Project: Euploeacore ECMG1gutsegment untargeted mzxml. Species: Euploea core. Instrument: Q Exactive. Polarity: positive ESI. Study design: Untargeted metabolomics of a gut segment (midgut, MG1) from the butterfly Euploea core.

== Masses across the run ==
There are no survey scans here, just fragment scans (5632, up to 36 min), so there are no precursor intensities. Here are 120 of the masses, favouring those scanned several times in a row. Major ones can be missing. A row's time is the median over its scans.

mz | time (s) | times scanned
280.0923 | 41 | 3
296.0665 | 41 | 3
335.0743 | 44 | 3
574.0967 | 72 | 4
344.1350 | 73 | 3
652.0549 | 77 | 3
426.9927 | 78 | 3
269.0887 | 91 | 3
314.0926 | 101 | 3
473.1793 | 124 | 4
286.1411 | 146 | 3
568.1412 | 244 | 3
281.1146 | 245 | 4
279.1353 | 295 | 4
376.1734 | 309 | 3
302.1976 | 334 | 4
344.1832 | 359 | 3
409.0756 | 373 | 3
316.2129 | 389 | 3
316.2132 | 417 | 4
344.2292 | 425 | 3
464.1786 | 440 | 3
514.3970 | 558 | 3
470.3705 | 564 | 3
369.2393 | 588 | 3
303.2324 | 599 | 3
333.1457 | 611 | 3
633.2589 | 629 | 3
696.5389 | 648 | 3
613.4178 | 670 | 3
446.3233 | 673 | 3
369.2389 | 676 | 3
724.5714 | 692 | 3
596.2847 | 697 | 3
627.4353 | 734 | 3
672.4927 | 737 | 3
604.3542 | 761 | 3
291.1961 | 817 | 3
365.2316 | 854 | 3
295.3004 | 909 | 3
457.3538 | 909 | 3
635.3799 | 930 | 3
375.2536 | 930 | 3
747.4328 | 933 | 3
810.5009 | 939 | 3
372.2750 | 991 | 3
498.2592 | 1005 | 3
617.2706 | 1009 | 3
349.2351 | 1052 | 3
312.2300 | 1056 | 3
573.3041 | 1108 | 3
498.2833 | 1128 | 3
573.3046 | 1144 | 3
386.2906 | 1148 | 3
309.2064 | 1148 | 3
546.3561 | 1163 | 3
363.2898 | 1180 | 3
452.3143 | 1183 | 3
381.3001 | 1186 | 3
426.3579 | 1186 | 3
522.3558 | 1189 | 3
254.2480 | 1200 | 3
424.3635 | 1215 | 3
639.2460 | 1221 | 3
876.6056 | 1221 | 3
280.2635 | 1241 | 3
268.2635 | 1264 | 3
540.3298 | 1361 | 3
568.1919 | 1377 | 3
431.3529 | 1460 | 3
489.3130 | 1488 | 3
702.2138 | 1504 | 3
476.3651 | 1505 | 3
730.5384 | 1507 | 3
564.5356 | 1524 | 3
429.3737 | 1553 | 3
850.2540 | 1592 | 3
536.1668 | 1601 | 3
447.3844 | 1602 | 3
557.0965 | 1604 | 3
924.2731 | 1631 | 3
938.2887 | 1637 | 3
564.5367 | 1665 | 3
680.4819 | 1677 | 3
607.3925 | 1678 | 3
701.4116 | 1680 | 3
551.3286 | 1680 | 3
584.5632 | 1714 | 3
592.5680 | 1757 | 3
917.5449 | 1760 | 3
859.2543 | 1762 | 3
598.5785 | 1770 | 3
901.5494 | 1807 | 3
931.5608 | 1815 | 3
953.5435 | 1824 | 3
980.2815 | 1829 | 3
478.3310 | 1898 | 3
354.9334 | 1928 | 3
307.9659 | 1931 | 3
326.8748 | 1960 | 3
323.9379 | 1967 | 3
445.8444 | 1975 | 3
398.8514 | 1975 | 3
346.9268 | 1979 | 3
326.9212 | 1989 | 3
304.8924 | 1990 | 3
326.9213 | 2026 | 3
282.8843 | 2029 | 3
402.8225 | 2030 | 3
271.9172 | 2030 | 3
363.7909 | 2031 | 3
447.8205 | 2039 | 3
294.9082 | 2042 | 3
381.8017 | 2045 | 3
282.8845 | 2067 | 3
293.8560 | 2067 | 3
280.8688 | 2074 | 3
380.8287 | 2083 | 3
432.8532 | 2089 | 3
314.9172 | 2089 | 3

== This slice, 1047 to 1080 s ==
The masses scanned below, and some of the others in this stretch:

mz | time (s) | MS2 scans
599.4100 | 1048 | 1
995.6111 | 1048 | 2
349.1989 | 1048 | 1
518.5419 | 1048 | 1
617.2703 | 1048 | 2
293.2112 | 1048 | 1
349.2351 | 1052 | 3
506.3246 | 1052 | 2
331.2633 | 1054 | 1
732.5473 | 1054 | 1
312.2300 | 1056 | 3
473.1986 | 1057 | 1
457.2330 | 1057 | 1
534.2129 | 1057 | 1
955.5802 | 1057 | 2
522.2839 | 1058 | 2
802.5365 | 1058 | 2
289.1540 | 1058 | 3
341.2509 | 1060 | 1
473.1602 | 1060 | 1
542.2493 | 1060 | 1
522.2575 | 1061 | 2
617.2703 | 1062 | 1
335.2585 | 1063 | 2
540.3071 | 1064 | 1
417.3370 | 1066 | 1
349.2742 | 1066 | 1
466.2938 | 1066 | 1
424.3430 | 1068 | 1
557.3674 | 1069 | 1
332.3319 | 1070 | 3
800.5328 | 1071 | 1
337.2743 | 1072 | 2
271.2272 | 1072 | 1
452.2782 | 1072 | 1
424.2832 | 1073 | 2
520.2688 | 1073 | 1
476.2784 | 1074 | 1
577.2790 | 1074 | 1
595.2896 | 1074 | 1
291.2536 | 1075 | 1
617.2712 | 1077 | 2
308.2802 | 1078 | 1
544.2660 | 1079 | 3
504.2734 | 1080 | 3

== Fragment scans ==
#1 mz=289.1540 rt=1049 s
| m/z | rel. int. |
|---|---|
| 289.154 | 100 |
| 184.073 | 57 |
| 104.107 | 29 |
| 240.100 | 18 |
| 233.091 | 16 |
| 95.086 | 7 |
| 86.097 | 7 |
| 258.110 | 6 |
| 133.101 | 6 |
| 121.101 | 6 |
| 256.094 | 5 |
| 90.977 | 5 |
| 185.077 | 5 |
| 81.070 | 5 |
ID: Losses from the precursor: C4H8 to 233.091. By mass alone: 133.101 C10H13+, 121.101 C9H13+, 104.107 C5H14NO+, 95.086 C7H11+, 86.097 C5H12N+, 81.070 C6H9+. No confident formula. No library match.

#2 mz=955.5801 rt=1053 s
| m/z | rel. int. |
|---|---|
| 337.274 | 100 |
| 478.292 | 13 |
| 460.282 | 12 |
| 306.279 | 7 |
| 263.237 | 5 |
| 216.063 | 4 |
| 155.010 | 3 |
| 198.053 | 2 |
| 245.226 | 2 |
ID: Best ion formula, uncertain: C46H89N2O14P2+. Likely class: Glycerophospholipids.
Fragment ions:
- 216.063: C5H15NO6P+
- 263.237: C18H31O+
- 306.279: C20H36NO+
- 337.274: C21H37O3+
- 460.282: C23H43NO6P+
- 478.292: C23H45NO7P+

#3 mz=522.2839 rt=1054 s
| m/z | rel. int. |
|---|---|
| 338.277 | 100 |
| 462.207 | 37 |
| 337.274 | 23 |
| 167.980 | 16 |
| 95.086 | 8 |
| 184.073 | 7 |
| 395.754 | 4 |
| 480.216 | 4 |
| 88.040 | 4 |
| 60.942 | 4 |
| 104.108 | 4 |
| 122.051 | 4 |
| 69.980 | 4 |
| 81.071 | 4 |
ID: Best ion formula, uncertain: C24H45NO9P+.

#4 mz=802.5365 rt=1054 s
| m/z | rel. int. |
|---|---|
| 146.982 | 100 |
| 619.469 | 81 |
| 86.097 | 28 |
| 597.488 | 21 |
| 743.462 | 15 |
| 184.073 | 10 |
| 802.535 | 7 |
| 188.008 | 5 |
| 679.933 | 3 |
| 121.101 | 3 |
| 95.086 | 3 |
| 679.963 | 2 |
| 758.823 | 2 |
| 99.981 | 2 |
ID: C44H78NNaO8P+; most likely C44H78NO8P as [M+Na]+. No structure assigned. Likely class: Glycerophospholipids.
Fragment ions:
- 86.097: C5H12N+
- 146.982: C2H5NaO4P+
- 188.008: C4H8NNaO4P+
- 743.462: C41H69NaO8P+ loss of C3H9N
- 802.535: C44H78NNaO8P+ (precursor)

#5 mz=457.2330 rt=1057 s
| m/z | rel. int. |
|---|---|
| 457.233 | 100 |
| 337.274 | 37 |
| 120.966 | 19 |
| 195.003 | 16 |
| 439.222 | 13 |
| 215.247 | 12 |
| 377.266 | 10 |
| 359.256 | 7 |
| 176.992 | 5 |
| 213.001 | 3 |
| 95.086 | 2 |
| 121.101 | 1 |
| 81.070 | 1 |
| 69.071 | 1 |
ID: The ion is C21H39NaO7P+.

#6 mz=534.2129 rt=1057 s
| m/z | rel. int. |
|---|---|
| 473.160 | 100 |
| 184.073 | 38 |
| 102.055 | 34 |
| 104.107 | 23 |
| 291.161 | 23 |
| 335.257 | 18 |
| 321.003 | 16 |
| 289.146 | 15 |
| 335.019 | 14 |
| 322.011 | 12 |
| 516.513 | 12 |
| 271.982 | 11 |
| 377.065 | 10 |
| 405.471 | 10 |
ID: By mass alone: 104.107 C5H14NO+, 102.055 C4H8NO2+. Ranked ion formulas (unconfirmed): C30H32NO8+, score 0.39. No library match.

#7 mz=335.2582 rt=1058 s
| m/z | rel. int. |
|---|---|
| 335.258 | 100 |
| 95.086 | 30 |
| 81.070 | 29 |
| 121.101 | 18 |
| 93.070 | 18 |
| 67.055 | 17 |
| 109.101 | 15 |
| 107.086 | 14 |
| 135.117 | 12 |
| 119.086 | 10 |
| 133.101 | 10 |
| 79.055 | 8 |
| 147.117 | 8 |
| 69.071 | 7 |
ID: The ion is C21H35O3+. Possibly formed in the source.
Fragment ions:
- 67.055: C5H7+
- 69.071: C5H9+
- 79.055: C6H7+
- 81.070: C6H9+
- 93.070: C7H9+
- 95.086: C7H11+
- 107.086: C8H11+
- 109.101: C8H13+
- 119.086: C9H11+
- 121.101: C9H13+
- 133.101: C10H13+
- 135.117: C10H15+
- 147.117: C11H15+ loss of C10H20O3
- 335.258: C21H35O3+ (precursor)

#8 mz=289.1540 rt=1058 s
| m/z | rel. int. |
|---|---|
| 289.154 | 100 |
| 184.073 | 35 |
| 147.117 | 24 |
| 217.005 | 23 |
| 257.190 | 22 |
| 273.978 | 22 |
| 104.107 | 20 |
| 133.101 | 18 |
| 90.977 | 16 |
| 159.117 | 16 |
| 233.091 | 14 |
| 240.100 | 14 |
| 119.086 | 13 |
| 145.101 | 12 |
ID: Losses from the precursor: C4H8 to 233.091. By mass alone: 159.117 C12H15+, 147.117 C11H15+, 145.101 C11H13+, 133.101 C10H13+, 119.086 C9H11+, 104.107 C5H14NO+. No confident formula. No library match.

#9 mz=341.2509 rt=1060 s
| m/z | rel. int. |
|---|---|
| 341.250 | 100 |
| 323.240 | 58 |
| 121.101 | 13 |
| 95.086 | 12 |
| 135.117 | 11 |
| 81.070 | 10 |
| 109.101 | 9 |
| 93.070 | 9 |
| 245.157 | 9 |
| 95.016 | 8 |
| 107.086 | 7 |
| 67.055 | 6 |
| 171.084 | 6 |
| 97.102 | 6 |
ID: Losses from the precursor: H2O to 323.240. By mass alone: 135.117 C10H15+, 121.101 C9H13+, 109.101 C8H13+, 107.086 C8H11+, 97.102 C7H13+, 95.086 C7H11+, 93.070 C7H9+, 81.070 C6H9+, 67.055 C5H7+. Ranked ion formulas (unconfirmed): C20H37O2S+, score 0.35. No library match.

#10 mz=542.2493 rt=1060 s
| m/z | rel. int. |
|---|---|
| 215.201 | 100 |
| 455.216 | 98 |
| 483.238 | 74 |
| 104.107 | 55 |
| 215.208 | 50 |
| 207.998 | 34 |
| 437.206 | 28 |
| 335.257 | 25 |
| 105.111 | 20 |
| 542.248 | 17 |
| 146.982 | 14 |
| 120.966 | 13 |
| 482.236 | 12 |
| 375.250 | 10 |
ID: Tentatively the lipid LPS 18:3 (C24H42NO9P, [M+Na]+). This ion alone may not settle the call.
Fragment ions:
- 104.107: C5H14NO+
- 146.982: C2H5NaO4P+
- 207.998: C3H8NNaO6P+
- 215.201: C13H27O2+
- 375.250: C21H36NaO4+ loss of C3H6NO5P
- 437.206: C21H35NaO6P+ loss of C3H7NO3
- 455.216: C21H37NaO7P+ loss of C3H5NO2
- 542.248: C24H42NNaO9P+ (precursor)

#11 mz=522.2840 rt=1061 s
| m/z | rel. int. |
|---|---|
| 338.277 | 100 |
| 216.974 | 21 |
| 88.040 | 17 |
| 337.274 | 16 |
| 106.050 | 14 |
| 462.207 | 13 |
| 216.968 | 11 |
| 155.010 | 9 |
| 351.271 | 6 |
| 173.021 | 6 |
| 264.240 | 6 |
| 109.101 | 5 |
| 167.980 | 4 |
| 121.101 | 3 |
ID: The ion is C24H45NO9P+.

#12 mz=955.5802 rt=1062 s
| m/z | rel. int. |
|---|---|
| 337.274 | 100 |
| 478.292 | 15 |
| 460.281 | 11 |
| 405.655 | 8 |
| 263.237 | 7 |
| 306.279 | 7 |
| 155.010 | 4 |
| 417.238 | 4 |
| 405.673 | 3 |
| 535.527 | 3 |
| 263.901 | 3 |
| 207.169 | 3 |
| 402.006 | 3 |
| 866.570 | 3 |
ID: Best ion formula, uncertain: C46H89N2O14P2+. Likely class: Glycerophospholipids.
Fragment ions:
- 155.010: C3H8O5P+
- 263.237: C18H31O+
- 306.279: C20H36NO+
- 337.274: C21H37O3+
- 478.292: C23H45NO7P+

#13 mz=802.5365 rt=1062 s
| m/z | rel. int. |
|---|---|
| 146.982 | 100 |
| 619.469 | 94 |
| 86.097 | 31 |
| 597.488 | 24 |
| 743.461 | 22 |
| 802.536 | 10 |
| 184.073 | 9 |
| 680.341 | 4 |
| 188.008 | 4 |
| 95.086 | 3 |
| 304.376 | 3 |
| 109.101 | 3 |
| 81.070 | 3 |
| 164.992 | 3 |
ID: C44H78NNaO8P+; most likely C44H78NO8P as [M+Na]+. No structure assigned. Likely class: Glycerophospholipids.
Fragment ions:
- 86.097: C5H12N+
- 146.982: C2H5NaO4P+
- 743.461: C41H69NaO8P+ loss of C3H9N
- 802.536: C44H78NNaO8P+ (precursor)

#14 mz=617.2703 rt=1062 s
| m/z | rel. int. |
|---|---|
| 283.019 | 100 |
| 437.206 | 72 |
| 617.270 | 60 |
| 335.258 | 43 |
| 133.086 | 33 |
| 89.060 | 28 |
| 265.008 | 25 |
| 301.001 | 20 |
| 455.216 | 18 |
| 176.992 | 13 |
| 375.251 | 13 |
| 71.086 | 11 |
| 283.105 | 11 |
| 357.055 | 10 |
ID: Probably LPI 18:3, C27H47O12P, as [M+Na]+.
Fragment ions:
- 71.086: C5H11+
- 89.060: C4H9O2+
- 133.086: C6H13O3+
- 176.992: C3H7NaO5P+
- 265.008: C6H11NaO8P+
- 283.019: C6H13NaO9P+
- 335.258: C21H35O3+
- 357.055: C9H19NaO11P+
- 375.251: C21H36NaO4+
- 437.206: C21H35NaO6P+ loss of C6H12O6
- 455.216: C21H37NaO7P+ loss of C6H10O5
- 617.270: C27H47NaO12P+ (precursor)

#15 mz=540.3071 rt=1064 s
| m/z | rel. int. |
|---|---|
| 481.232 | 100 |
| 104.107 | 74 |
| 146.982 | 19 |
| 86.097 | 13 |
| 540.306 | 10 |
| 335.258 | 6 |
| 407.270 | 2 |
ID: C26H48NNaO7P+; most likely C26H48NO7P as [M+Na]+. No structure assigned.
Fragment ions:
- 86.097: C5H12N+
- 104.107: C5H14NO+
- 146.982: C2H5NaO4P+
- 481.232: C23H39NaO7P+ loss of C3H9N
- 540.306: C26H48NNaO7P+ (precursor)

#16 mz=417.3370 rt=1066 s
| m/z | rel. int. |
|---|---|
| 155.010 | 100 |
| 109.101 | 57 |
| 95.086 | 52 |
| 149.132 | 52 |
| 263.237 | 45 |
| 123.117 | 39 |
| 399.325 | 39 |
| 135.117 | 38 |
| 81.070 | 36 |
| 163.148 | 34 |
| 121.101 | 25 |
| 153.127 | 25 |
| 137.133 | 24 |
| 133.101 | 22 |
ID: The ion is C27H45O3+.
Fragment ions:
- 81.070: C6H9+
- 95.086: C7H11+
- 109.101: C8H13+
- 121.101: C9H13+
- 123.117: C9H15+
- 133.101: C10H13+
- 135.117: C10H15+
- 137.133: C10H17+
- 149.132: C11H17+
- 153.127: C10H17O+
- 163.148: C12H19+
- 263.237: C18H31O+ loss of C9H14O2
- 399.325: C27H43O2+ loss of H2O

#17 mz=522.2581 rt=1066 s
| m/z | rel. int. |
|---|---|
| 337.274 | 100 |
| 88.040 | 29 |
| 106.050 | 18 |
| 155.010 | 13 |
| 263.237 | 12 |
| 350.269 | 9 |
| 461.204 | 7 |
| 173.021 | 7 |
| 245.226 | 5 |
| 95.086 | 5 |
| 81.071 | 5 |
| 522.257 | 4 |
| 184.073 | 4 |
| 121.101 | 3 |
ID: By mass alone: 106.050 C3H8NO3+, 88.040 C3H6NO2+. No confident formula. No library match.

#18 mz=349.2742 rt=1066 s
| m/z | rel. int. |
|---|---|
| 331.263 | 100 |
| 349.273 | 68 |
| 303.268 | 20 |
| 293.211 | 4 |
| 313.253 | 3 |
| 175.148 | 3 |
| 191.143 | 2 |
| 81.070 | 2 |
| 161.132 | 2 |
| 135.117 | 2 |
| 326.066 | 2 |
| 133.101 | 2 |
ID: The ion is C22H37O3+.
Fragment ions:
- 293.211: C18H29O3+ loss of C4H8
- 303.268: C21H35O+ loss of CH2O2
- 331.263: C22H35O2+ loss of H2O
- 349.273: C22H37O3+ (precursor)

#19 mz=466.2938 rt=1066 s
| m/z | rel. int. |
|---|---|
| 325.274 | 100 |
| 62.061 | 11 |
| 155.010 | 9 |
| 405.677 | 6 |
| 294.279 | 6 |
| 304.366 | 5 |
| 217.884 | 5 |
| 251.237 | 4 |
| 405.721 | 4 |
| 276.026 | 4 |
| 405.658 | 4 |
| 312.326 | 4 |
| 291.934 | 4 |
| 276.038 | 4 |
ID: Lipid: LPE 17:1 (C22H44NO7P, [M+H]+). The chain is known only by its carbons and double bonds.
Fragment ions:
- 62.061: C2H8NO+
- 155.010: C3H8O5P+
- 294.279: C19H36NO+ loss of C3H9O6P
- 325.274: C20H37O3+ loss of C2H8NO4P

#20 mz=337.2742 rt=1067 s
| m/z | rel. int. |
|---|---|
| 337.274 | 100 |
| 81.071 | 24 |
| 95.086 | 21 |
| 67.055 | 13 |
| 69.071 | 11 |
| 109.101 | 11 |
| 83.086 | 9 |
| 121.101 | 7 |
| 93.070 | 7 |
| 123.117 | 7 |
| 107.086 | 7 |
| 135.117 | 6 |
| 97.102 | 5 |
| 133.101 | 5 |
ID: The ion is C21H37O3+.
Fragment ions:
- 67.055: C5H7+
- 69.071: C5H9+
- 81.071: C6H9+
- 83.086: C6H11+
- 93.070: C7H9+
- 95.086: C7H11+
- 97.102: C7H13+
- 107.086: C8H11+
- 109.101: C8H13+
- 121.101: C9H13+
- 123.117: C9H15+
- 133.101: C10H13+
- 135.117: C10H15+
- 337.274: C21H37O3+ (precursor)

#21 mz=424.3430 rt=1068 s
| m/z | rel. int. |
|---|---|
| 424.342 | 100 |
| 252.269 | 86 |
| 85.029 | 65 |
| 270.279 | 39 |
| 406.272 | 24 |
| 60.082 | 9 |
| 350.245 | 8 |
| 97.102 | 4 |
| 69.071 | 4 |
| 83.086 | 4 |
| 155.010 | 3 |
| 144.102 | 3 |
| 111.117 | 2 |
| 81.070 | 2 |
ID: Fragments are those of a acylcarnitine. Mass fits CAR 18:2, C25H45NO4, as [M+H]+.
Fragment ions:
- 60.082: C3H10N+
- 69.071: C5H9+
- 83.086: C6H11+
- 85.029: C4H5O2+
- 97.102: C7H13+
- 252.269: C17H34N+ loss of C8H12O4
- 270.279: C17H36NO+ loss of C8H10O3
- 424.342: C25H46NO4+ (precursor)

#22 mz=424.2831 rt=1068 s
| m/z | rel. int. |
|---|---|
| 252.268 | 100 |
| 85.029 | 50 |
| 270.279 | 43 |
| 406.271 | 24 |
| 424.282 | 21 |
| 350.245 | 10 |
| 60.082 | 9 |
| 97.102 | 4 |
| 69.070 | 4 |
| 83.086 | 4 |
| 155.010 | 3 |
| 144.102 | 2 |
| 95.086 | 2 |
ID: Tentatively the lipid LPE O-15:1 (C20H42NO6P, [M+H]+).
Fragment ions:
- 60.082: C3H10N+
- 85.029: C4H5O2+
- 252.268: C17H34N+ loss of C3H9O6P
- 270.279: C17H36NO+ loss of C3H7O5P
- 350.245: C17H37NO4P+ loss of C3H6O2
- 406.271: C20H41NO5P+ loss of H2O
- 424.282: C20H43NO6P+ (precursor)

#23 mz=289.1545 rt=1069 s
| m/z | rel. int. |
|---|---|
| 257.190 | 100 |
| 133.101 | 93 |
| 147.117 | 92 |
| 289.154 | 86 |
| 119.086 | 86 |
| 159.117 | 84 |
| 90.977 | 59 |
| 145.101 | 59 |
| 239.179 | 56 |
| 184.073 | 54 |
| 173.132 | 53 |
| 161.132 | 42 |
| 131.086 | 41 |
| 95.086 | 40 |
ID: By mass alone: 173.132 C13H17+, 161.132 C12H17+, 159.117 C12H15+, 147.117 C11H15+, 145.101 C11H13+, 133.101 C10H13+, 131.086 C10H11+, 119.086 C9H11+, 95.086 C7H11+. No confident formula. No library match.

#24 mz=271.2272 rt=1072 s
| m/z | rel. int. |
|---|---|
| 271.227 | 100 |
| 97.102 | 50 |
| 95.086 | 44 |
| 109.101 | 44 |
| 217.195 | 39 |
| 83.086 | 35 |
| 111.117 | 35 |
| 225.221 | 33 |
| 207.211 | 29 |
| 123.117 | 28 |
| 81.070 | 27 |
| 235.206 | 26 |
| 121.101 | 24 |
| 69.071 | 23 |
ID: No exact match. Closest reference: 12-Hydroxy lauric acid, O=C(O)CCCCCCCCCCCO ([M+H]+ 217.1798), shifted by +54.0470 (+C4H6). Ion C16H31O3+, neutral C16H30O3. The link is tentative.
Fragment ions:
- 69.071: C5H9+
- 81.070: C6H9+ loss of C10H22O3
- 83.086: C6H11+ loss of C10H20O3
- 95.086: C7H11+ loss of C9H20O3
- 97.102: C7H13+ loss of C9H18O3
- 109.101: C8H13+ loss of C8H18O3
- 111.117: C8H15+ loss of C8H16O3
- 121.101: C9H13+
- 123.117: C9H15+ loss of C7H16O3
- 217.195: C16H25+ loss of 3 H2O
- 235.206: C16H27O+ loss of 2 H2O
- 271.227: C16H31O3+ (precursor)

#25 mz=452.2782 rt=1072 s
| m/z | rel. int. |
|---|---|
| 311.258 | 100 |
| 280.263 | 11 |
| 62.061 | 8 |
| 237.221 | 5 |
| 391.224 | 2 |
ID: LPE 16:1, C21H42NO7P, [M+H]+; lysophosphatidylethanolamine by its class-specific fragments. The chain is known only by its carbons and double bonds.
Fragment ions:
- 62.061: C2H8NO+
- 237.221: C16H29O+
- 280.263: C18H34NO+ loss of C3H9O6P
- 311.258: C19H35O3+ loss of C2H8NO4P

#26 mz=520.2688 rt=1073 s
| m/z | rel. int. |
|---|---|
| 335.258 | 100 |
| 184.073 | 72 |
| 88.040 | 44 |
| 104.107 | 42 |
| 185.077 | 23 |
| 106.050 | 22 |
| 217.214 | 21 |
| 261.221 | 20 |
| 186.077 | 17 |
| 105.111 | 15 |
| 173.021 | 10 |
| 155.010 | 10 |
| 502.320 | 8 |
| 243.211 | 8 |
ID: Tentatively the lipid LPS 18:3 (C24H42NO9P, [M+H]+).
Fragment ions:
- 88.040: C3H6NO2+
- 104.107: C5H14NO+
- 106.050: C3H8NO3+
- 155.010: C3H8O5P+
- 173.021: C3H10O6P+
- 184.073: C5H15NO4P+
- 243.211: C18H27+
- 261.221: C18H29O+
- 335.258: C21H35O3+ loss of C3H8NO6P

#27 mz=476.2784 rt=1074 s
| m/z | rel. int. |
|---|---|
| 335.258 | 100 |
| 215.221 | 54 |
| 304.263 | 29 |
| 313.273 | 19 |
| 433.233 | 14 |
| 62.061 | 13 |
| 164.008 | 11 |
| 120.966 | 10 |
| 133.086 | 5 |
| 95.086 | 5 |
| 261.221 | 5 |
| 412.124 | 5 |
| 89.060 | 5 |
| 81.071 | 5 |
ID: Probably LPE 18:3, C23H42NO7P, as [M+H]+.
Fragment ions:
- 62.061: C2H8NO+
- 81.071: C6H9+
- 89.060: C4H9O2+
- 95.086: C7H11+
- 133.086: C6H13O3+
- 261.221: C18H29O+
- 304.263: C20H34NO+ loss of C3H9O6P
- 313.273: C19H37O3+ loss of C4H6NO4P
- 335.258: C21H35O3+ loss of C2H8NO4P

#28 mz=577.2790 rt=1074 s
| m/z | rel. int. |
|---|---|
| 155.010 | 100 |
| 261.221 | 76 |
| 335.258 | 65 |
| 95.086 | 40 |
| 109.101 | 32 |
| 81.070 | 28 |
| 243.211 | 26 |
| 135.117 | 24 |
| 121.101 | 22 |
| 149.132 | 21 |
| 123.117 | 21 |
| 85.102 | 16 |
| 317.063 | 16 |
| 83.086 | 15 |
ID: Best ion formula, uncertain: C27H46O11P+.
Fragment ions:
- 81.070: C6H9+
- 83.086: C6H11+
- 85.102: C6H13+
- 95.086: C7H11+
- 109.101: C8H13+
- 121.101: C9H13+
- 123.117: C9H15+
- 135.117: C10H15+
- 149.132: C11H17+
- 155.010: C3H8O5P+
- 243.211: C18H27+
- 261.221: C18H29O+
- 317.063: C9H18O10P+
- 335.258: C21H35O3+

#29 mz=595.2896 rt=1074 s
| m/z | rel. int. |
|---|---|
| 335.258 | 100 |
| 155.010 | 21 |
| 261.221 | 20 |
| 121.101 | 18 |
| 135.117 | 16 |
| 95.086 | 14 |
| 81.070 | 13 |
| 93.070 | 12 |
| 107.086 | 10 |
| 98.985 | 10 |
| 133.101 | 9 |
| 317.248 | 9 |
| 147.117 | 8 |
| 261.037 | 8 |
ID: Probably LPI 18:3, C27H47O12P, as [M+H]+.
Fragment ions:
- 81.070: C6H9+
- 93.070: C7H9+
- 95.086: C7H11+
- 98.985: H4O4P+
- 107.086: C8H11+
- 121.101: C9H13+
- 133.101: C10H13+
- 135.117: C10H15+
- 147.117: C11H15+
- 155.010: C3H8O5P+
- 261.037: C6H14O9P+
- 261.221: C18H29O+
- 317.248: C21H33O2+
- 335.258: C21H35O3+

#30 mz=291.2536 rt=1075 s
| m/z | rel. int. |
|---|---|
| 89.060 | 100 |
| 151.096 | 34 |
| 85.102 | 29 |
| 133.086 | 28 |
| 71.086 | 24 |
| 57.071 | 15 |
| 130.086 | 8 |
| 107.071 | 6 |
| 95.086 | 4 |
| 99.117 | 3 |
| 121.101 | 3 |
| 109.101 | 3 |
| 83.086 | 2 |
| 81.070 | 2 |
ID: C16H35O4+; most likely C16H34O4 as [M+H]+. No structure assigned. Likely class: Organooxygen compounds.
Fragment ions:
- 57.071: C4H9+
- 71.086: C5H11+
- 85.102: C6H13+
- 107.071: C4H11O3+ loss of C12H24O
- 151.096: C6H15O4+ loss of C10H20

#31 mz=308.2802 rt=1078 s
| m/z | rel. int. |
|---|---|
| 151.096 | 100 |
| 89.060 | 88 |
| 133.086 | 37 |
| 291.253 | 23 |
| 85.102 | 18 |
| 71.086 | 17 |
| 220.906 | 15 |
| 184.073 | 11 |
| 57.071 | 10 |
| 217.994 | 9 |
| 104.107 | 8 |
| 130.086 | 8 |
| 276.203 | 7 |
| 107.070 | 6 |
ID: Comes out with scan 30, and together they fit one molecule, C16H34O4, as [M+H]+ there and [M+NH4]+ here. [M+NH4]+ of C16H34O4; a weak lead is 2-[2-(2-decoxyethoxy)ethoxy]ethanol, CCCCCCCCCCOCCOCCOCCO or something close to it. Likely class: Organooxygen compounds.
Fragment ions:
- 57.071: C4H9+
- 71.086: C5H11+
- 85.102: C6H13+
- 107.070: C4H11O3+
- 151.096: C6H15O4+ loss of C10H23N
- 291.253: C16H35O4+ loss of NH3

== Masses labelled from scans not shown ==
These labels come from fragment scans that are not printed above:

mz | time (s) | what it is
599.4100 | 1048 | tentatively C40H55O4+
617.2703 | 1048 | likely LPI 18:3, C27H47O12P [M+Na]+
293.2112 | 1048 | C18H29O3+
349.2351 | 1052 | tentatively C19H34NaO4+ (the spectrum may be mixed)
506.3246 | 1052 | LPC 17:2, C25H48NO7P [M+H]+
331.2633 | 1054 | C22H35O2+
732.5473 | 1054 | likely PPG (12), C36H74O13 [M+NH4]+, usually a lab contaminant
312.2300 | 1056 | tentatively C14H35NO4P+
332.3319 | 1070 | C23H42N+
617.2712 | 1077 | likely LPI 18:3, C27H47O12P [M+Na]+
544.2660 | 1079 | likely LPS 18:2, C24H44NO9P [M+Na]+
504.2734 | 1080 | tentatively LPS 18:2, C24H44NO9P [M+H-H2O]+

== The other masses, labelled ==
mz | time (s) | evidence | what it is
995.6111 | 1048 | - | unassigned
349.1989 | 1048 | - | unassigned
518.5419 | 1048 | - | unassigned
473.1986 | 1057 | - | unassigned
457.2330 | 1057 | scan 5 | probably C21H39NaO7P+
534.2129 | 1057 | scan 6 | unassigned
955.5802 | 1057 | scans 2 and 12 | tentatively C46H89N2O14P2+
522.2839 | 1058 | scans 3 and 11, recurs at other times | tentatively C24H45NO9P+ (perhaps background, or a peak's tail)
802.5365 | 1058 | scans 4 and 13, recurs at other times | probably C44H78NO8P [M+Na]+ (perhaps background, or a peak's tail)
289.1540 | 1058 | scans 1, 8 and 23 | unassigned
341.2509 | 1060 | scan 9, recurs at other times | unassigned (perhaps background, or a peak's tail)
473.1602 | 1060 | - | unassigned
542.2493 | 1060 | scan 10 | tentatively LPS 18:3, C24H42NO9P [M+Na]+
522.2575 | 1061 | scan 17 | unassigned
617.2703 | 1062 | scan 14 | likely LPI 18:3, C27H47O12P [M+Na]+
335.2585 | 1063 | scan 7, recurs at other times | C21H35O3+ (perhaps background, or a peak's tail)
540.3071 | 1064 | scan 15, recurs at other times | probably C26H48NO7P [M+Na]+ (perhaps background, or a peak's tail)
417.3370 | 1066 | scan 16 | C27H45O3+
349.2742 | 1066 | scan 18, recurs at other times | C22H37O3+ (perhaps background, or a peak's tail)
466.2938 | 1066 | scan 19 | LPE 17:1, C22H44NO7P [M+H]+
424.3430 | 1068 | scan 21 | CAR 18:2, C25H45NO4 [M+H]+
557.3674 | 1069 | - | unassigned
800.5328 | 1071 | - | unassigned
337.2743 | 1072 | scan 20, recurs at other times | C21H37O3+ (perhaps background, or a peak's tail)
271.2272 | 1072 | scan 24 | probably C16H30O3 [M+H]+
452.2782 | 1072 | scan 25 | LPE 16:1, C21H42NO7P [M+H]+
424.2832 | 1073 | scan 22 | tentatively LPE O-15:1, C20H42NO6P [M+H]+
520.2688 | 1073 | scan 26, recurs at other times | tentatively LPS 18:3, C24H42NO9P [M+H]+ (perhaps background, or a peak's tail)
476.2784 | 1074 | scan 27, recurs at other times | likely LPE 18:3, C23H42NO7P [M+H]+ (perhaps background, or a peak's tail)
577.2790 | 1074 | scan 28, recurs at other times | tentatively C27H46O11P+ (perhaps background, or a peak's tail)
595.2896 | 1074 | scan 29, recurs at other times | likely LPI 18:3, C27H47O12P [M+H]+ (perhaps background, or a peak's tail)
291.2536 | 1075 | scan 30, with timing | probably [M+H]+ of the molecule that gives 308.2802 (tentatively 2-[2-(2-decoxyethoxy)ethoxy]ethanol or an isomer), usually a lab contaminant
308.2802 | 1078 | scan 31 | tentatively 2-[2-(2-decoxyethoxy)ethoxy]ethanol or an isomer, C16H34O4 [M+NH4]+, usually a lab contaminant

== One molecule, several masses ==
- At 1078 s, 2 masses probably come from one molecule, tentatively 2-[2-(2-decoxyethoxy)ethoxy]ethanol or an isomer (C16H34O4), usually a lab contaminant: 308.2802 [M+NH4]+ and 291.2536 [M+H]+.